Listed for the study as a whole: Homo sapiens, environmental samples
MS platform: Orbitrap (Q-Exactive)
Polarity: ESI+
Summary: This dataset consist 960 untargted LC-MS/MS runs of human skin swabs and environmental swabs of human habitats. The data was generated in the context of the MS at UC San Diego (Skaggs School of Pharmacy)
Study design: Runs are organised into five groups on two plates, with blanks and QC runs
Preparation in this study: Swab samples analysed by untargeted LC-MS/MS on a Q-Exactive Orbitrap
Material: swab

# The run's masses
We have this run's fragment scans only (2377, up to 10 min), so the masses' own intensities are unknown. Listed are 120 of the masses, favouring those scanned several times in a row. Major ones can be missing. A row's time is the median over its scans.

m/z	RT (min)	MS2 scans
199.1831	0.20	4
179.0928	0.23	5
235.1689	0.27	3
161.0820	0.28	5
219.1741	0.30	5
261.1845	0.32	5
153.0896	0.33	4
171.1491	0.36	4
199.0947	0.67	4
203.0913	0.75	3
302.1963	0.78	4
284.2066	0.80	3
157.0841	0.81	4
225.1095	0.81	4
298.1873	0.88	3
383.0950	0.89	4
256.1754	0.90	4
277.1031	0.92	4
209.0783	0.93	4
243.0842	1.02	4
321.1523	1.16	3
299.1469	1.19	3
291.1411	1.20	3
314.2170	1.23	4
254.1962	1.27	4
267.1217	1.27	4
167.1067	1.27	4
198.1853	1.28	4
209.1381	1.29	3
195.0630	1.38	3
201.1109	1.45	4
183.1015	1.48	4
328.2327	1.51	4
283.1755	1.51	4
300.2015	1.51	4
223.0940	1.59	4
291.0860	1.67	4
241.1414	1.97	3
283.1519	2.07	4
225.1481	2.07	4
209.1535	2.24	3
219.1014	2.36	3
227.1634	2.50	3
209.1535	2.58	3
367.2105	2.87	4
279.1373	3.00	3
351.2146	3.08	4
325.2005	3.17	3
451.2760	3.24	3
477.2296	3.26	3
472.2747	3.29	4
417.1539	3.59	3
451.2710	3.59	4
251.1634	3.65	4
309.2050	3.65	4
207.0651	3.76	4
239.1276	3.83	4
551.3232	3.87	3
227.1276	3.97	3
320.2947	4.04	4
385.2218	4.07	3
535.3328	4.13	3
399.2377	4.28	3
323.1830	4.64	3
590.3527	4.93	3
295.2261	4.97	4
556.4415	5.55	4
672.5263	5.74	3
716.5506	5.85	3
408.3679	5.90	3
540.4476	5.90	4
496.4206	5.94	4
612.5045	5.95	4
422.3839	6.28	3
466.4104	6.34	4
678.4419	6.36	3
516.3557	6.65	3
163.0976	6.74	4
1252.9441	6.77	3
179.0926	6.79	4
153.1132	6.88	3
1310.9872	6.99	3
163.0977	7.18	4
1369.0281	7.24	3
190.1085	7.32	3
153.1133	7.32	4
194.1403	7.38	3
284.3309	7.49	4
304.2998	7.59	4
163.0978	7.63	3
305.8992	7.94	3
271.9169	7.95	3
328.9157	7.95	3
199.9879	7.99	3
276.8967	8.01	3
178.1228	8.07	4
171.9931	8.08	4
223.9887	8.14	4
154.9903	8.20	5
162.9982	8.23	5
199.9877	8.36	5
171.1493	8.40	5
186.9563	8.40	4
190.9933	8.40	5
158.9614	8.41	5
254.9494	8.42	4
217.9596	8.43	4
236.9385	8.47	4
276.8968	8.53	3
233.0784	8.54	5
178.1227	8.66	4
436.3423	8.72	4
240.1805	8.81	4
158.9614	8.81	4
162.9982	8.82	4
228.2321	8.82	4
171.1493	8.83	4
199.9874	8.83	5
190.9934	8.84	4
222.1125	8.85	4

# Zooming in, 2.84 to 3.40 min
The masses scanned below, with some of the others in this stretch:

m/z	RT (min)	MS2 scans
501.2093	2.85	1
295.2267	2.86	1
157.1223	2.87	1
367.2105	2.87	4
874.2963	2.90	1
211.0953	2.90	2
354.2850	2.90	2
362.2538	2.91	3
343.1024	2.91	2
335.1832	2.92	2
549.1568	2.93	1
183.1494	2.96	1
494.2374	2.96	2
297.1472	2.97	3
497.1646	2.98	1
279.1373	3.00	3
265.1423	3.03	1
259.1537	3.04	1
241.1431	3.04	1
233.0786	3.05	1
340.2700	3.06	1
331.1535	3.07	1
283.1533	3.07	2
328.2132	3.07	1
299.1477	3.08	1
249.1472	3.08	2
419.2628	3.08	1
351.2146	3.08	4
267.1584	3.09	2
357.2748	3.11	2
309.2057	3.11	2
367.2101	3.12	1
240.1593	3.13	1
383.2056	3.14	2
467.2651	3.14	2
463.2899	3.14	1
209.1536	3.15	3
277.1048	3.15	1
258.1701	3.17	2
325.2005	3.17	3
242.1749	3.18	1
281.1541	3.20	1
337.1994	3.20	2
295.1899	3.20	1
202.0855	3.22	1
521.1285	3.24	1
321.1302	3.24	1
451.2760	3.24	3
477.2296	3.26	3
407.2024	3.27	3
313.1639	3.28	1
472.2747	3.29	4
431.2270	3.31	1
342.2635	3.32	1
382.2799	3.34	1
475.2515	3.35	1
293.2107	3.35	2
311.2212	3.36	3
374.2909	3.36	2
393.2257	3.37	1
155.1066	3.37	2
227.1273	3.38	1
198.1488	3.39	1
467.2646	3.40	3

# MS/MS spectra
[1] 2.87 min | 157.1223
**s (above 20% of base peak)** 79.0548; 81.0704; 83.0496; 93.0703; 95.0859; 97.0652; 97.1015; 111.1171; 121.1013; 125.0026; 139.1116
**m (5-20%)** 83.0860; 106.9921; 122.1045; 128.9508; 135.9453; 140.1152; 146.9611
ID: Ion C9H17O2+, likely [M+H]+ of C9H16O2; structure open. Estimated probability 0.97. Likely class: Lactones.
Structure candidates for C9H16O2 [M+H]+, most likely first: Delta-nonalactone, CCCCC1CCCC(=O)O1 31% | -Nonanolactone, CCCCCC1CCC(=O)O1 10% | 3-Methyl-4-octanolide, CCCCC1OC(=O)CC1C 3% | something else 56%

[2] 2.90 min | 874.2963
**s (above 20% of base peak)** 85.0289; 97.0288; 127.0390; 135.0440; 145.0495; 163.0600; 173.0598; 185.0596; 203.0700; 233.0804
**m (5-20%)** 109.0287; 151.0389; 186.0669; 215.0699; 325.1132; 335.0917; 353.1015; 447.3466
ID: [M+NH4]+ of C38H48O22; a weak lead is OCC1OC(OCC2OC(Oc3cc4c(cc3C3OCC5C(c6ccc7c(c6)OCO7)OCC35)OCO4)C(OC3OC(CO)C(O)C(O)C3O)C(O)C2O)C(O)C(O)C1O or something close to it. Estimated probability 0.52.
Structure candidates for C38H48O22 [M+NH4]+, most likely first: OCC1OC(OCC2OC(Oc3cc4c(cc3C3OCC5C(c6ccc7c(c6)OCO7)OCC35)OCO4)C(OC3OC(CO)C(O)C(O)C3O)C(O)C2O)C(O)C(O)C1O 24% | OCC1OC(OCC2OC(Oc3cc4c(cc3C3OCC5C(c6ccc7c(c6)OCO7)OCC35)OCO4)C(O)C(OC3OC(CO)C(O)C(O)C3O)C2O)C(O)C(O)C1O 12% | OCC1OC(OCC2OC(OCC3OC(Oc4cc5c(cc4C4OCC6C(c7ccc8c(c7)OCO8)OCC46)OCO5)C(O)C(O)C3O)C(O)C(O)C2O)C(O)C(O)C1O 11% | OCC1OC(OCC2OC(Oc3cc(C4OCC5C(c6ccc7c(c6)OCO7)OCC45)cc4c3OCO4)C(OC3OC(CO)C(O)C(O)C3O)C(O)C2O)C(O)C(O)C1O 5% | something else 48%

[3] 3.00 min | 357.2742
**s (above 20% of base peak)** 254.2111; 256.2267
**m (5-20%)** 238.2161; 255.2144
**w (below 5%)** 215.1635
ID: Tentative formulas, best first: C19H37N2O4+ 0.47. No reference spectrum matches.

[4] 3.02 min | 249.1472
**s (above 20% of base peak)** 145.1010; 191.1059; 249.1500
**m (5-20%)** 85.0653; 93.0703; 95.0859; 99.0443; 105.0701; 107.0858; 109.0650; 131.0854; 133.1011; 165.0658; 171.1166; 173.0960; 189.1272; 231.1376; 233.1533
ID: Mass differences fit H2O to 231.1376, C2H4O2 to 189.1272. Composition C15H21O3+; not identified further. A better scan would help confirm this. Estimated probability 0.92.

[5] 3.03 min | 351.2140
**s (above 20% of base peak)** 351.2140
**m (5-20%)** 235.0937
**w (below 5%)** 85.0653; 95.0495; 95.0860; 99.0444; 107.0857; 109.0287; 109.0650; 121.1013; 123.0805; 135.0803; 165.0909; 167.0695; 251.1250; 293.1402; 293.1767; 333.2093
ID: Best ion formula, uncertain: C18H32NaO5+. Estimated probability 0.56.

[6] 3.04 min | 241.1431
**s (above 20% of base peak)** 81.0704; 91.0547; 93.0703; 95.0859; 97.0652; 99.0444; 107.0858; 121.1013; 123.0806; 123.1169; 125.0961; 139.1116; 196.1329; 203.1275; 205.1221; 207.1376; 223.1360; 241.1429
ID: Mass differences fit 2 H2O to 205.1221, C6H10O4 to 95.0859. Ion C13H21O4+, likely [M+H]+ of C13H20O4; structure open. Estimated probability 0.88.

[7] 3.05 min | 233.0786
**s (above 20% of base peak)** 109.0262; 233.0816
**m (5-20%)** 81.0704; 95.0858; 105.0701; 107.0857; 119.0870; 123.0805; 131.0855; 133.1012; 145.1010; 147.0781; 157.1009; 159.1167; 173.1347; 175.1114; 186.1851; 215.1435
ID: Mass differences fit C3H2O3 to 147.0781. Fragments with one fitting formula: 157.1009 C12H13+, 133.1012 C10H13+, 131.0855 C10H11+, 107.0857 C8H11+, 105.0701 C8H9+. Formula: undetermined. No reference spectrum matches.

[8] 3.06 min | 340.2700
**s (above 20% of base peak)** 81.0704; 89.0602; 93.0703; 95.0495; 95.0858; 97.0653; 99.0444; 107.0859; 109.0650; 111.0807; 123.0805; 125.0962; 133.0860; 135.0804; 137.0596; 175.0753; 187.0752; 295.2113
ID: Best ion formula, uncertain: C16H38NO6+. This spectrum alone may not be enough to confirm it. Estimated probability 0.69.

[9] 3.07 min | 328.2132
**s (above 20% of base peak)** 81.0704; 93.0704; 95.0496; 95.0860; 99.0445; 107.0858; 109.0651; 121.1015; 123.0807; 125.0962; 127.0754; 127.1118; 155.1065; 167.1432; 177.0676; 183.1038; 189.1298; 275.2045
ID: Best ion formula, uncertain: C17H30NO5+. Possibly formed in the source. Estimated probability 0.72.

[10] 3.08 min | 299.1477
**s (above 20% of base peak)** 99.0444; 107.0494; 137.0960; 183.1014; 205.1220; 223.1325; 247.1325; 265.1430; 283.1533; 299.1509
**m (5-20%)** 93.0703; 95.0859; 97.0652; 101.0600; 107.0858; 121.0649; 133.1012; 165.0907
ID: Mass differences fit C6H10O5 to 137.0960. Fragments with one fitting formula: 107.0494 C7H7O+, 101.0600 C5H9O2+, 99.0444 C5H7O2+, 95.0859 C7H11+, 93.0703 C7H9+. Tentative formulas, best first: C15H23O6+ 0.55. The first would be C15H22O6 as [M+H]+. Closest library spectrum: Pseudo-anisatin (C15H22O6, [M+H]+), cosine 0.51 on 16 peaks; too weak to name it.

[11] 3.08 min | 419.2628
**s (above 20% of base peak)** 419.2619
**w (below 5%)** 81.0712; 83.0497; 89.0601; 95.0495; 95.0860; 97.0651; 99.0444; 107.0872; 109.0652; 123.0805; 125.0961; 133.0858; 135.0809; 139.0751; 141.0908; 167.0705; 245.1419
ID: Fragments with one fitting formula: 125.0961 C8H13O+, 123.0805 C8H11O+, 109.0652 C7H9O+, 99.0444 C5H7O2+, 89.0601 C4H9O2+. Often a marker: 89.0601 (polyethylene glycol unit); isomers are possible. Tentative formulas, best first: C21H39O8+ 0.45. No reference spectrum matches.

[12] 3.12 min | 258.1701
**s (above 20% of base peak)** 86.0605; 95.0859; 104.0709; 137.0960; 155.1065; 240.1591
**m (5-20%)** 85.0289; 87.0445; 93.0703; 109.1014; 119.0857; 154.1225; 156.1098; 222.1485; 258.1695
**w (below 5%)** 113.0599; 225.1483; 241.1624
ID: Ion C13H24NO4+, likely [M+H]+ of C13H23NO4; structure open. Estimated probability 0.89.

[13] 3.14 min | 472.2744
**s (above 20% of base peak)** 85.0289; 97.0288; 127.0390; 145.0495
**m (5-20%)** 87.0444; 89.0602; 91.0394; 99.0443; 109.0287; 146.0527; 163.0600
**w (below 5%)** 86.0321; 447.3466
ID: Ion C20H42NO11+, likely [M+NH4]+ of C20H38O11; structure open. Estimated probability 0.97. Likely class: Fatty Acyls.
Structure candidates for C20H38O11 [M+NH4]+, most likely first: CCCCCCCCOC1OC(CO)C(OC2OC(CO)C(O)C(O)C2O)C(O)C1O 18% | something else 82%

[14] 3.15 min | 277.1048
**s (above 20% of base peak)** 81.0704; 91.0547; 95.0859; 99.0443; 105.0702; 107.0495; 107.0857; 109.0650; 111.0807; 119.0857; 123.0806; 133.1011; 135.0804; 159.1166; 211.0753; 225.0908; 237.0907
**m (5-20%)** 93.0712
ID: Fragments with one fitting formula: 109.0650 C7H9O+, 107.0857 C8H11+, 95.0859 C7H11+, 91.0547 C7H7+, 81.0704 C6H9+. Often a marker: 91.0547 (benzyl or tropylium); isomers are possible. Formula: undetermined. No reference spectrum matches.

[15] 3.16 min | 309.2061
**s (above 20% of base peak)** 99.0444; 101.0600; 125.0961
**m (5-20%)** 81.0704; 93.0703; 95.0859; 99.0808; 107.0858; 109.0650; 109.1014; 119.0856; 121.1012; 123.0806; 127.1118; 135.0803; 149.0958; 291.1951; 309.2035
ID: Composition C18H29O4+; not identified further. Estimated probability 1.00.

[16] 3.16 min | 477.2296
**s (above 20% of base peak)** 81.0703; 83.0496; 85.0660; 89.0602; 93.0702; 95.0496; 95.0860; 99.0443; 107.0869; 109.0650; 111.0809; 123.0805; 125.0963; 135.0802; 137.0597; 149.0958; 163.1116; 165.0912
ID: Appears at about the same time as scan 13, and the two masses fit one molecule, C20H38O11, as [M+NH4]+ there and [M+Na]+ here. So this ion is probably C20H38NaO11+.

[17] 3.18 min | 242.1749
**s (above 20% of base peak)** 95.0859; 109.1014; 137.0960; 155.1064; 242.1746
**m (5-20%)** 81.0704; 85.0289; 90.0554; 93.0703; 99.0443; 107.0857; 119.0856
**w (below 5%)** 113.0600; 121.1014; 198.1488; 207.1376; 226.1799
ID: Composition C13H24NO3+; not identified further. Estimated probability 0.99.

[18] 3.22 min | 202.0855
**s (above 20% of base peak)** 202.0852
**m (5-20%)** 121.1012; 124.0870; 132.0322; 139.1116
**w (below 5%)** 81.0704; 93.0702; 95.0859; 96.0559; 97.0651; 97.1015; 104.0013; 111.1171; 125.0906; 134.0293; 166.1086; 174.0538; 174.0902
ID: Best structure, with high confidence: Simazine, CCN=c1nc(Cl)[nH]c(=NCC)[nH]1 (C7H12ClN5, [M+H]+). Estimated probability 1.00. Likely class: Triazines.
Structure candidates for C7H12ClN5 [M+H]+, most likely first: Simazine, CCN=c1nc(Cl)[nH]c(=NCC)[nH]1 100% | something else 0%

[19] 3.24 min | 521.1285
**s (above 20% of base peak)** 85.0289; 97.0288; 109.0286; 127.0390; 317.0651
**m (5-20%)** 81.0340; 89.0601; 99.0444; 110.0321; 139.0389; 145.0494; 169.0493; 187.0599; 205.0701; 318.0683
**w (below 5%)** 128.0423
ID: Ion C24H25O13+, likely [M+H]+ of C24H24O13; structure open. Estimated probability 0.92. Likely class: Flavonoids.
Structure candidates for C24H24O13 [M+H]+, most likely first: isorhamnetin 3-(6''-acetylgalactoside), COc1cc(-c2oc3cc(O)cc(O)c3c(=O)c2OC2OC(COC(C)=O)C(O)C(O)C2O)ccc1O 15% | something else 85%

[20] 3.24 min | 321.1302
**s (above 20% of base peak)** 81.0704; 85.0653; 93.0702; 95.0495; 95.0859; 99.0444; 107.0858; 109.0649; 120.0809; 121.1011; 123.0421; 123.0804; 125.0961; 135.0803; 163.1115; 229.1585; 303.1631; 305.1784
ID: Fragments with one fitting formula: 121.1011 C9H13+, 120.0809 C8H10N+, 107.0858 C8H11+, 99.0444 C5H7O2+, 95.0495 C6H7O+. Often a marker: 120.0809 (phenylalanine immonium); isomers are possible. Formula: undetermined. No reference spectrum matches.

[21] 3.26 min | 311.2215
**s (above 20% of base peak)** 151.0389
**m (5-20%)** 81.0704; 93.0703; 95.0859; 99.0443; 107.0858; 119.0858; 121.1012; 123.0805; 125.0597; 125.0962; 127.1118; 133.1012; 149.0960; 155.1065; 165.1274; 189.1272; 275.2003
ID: Composition C18H31O4+; not identified further. Estimated probability 0.99.

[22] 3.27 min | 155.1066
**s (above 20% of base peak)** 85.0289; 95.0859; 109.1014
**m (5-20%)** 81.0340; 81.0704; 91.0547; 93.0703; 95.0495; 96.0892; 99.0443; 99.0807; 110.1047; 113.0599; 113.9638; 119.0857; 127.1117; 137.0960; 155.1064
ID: Composition C9H15O2+; not identified further. Estimated probability 1.00.

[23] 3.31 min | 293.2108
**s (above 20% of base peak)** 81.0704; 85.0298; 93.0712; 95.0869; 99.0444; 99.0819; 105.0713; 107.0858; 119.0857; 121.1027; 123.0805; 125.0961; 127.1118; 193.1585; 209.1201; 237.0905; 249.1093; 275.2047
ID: Composition C18H29O3+; not identified further. Estimated probability 1.00.

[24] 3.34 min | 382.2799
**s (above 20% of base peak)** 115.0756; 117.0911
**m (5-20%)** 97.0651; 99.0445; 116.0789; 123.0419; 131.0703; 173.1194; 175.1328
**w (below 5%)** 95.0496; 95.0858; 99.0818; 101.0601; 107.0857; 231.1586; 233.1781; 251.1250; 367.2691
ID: Ion C18H40NO7+, likely [M+NH4]+ of C18H36O7; structure open. Estimated probability 0.94. Likely class: Organooxygen compounds.
Structure candidates for C18H36O7 [M+NH4]+, most likely first: CC(O)COC(C)COC(C)COC(C)COC(C)COCC1CO1 (in silico) 7% | CC(O)COC(C)COCC(C)OCC(C)OCC1COC(C)(C)O1 4% | CC(=O)COCC(C)OCC(C)OCC(C)OCC(C)OCC(C)O (in silico) 3% | something else 86%

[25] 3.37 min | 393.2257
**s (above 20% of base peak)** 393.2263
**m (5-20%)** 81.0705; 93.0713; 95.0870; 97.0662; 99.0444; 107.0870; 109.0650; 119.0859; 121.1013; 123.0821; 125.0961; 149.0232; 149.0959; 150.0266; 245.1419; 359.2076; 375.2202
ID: Composition C22H33O6+; not identified further. Estimated probability 0.93.
Structure candidates for C22H32O6 [M+H]+, most likely first: Akaeolide, CCCC1C(=O)C2CCC3(C)CC(C)C(O3)C(O)C=C(C)C(=O)CC1OC2=O 14% | Mangromicin B, CCCC1C(O)=C2CCC3(C)CC(C)C(O3)C(O)C=C(C)C(=O)CC1OC2=O 3% | something else 83%

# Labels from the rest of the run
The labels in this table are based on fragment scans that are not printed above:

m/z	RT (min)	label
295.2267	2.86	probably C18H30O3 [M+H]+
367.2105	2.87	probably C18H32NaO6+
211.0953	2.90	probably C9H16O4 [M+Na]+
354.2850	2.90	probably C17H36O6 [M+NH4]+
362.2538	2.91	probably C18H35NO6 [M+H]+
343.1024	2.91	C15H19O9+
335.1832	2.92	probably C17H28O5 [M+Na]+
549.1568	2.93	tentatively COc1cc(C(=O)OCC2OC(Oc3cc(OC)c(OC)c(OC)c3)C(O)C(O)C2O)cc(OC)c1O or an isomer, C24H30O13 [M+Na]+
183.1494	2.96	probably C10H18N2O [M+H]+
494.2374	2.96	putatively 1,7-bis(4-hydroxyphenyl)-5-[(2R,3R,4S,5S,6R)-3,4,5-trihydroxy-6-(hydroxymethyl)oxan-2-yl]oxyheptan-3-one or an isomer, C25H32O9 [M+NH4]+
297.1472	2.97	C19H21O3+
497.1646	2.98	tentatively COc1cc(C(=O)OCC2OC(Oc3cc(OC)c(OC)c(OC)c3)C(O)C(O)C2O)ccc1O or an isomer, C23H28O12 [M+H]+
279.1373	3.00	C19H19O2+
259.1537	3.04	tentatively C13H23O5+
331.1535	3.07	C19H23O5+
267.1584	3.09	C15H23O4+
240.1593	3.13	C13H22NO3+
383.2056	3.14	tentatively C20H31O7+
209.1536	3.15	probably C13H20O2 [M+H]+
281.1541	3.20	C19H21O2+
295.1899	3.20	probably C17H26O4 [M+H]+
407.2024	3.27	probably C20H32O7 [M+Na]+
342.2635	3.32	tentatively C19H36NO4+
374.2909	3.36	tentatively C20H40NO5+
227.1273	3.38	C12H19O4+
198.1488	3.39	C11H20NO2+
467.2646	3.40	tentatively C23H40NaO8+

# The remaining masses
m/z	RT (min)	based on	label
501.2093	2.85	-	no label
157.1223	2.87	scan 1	probably C9H16O2 [M+H]+
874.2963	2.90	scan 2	tentatively OCC1OC(OCC2OC(Oc3cc4c(cc3C3OCC5C(c6ccc7c(c6)OCO7)OCC35)OCO4)C(OC3OC(CO)C(O)C(O)C3O)C(O)C2O)C(O)C(O)C1O or an isomer, C38H48O22 [M+NH4]+
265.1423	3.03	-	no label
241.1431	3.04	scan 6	probably C13H20O4 [M+H]+
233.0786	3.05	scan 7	no label
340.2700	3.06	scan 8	tentatively C16H38NO6+
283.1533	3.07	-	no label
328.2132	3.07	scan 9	tentatively C17H30NO5+
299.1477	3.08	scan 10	no label
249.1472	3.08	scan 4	probably C15H21O3+
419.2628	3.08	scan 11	no label
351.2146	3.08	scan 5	tentatively C18H32NaO5+
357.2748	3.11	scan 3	no label
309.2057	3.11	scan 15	C18H29O4+
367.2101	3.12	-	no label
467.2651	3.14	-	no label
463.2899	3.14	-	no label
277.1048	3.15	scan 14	no label
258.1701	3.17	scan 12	probably C13H23NO4 [M+H]+
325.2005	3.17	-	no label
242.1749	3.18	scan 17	C13H24NO3+
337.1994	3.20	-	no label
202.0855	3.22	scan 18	Simazine, C7H12ClN5 [M+H]+
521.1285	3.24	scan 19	probably C24H24O13 [M+H]+
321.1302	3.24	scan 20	no label
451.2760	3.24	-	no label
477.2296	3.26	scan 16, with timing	probably [M+Na]+ of the molecule that gives 472.2747 (C20H38O11)
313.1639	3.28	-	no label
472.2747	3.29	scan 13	probably C20H38O11 [M+NH4]+
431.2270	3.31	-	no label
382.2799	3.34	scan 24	probably C18H36O7 [M+NH4]+
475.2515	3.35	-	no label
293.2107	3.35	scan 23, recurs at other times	C18H29O3+ (perhaps background, or a peak's tail)
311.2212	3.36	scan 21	C18H31O4+
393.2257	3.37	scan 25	C22H33O6+
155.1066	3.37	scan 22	C9H15O2+

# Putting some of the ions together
- At 3.29 min, 2 masses probably come from one molecule, C20H38O11: 472.2747 [M+NH4]+ and 477.2296 [M+Na]+.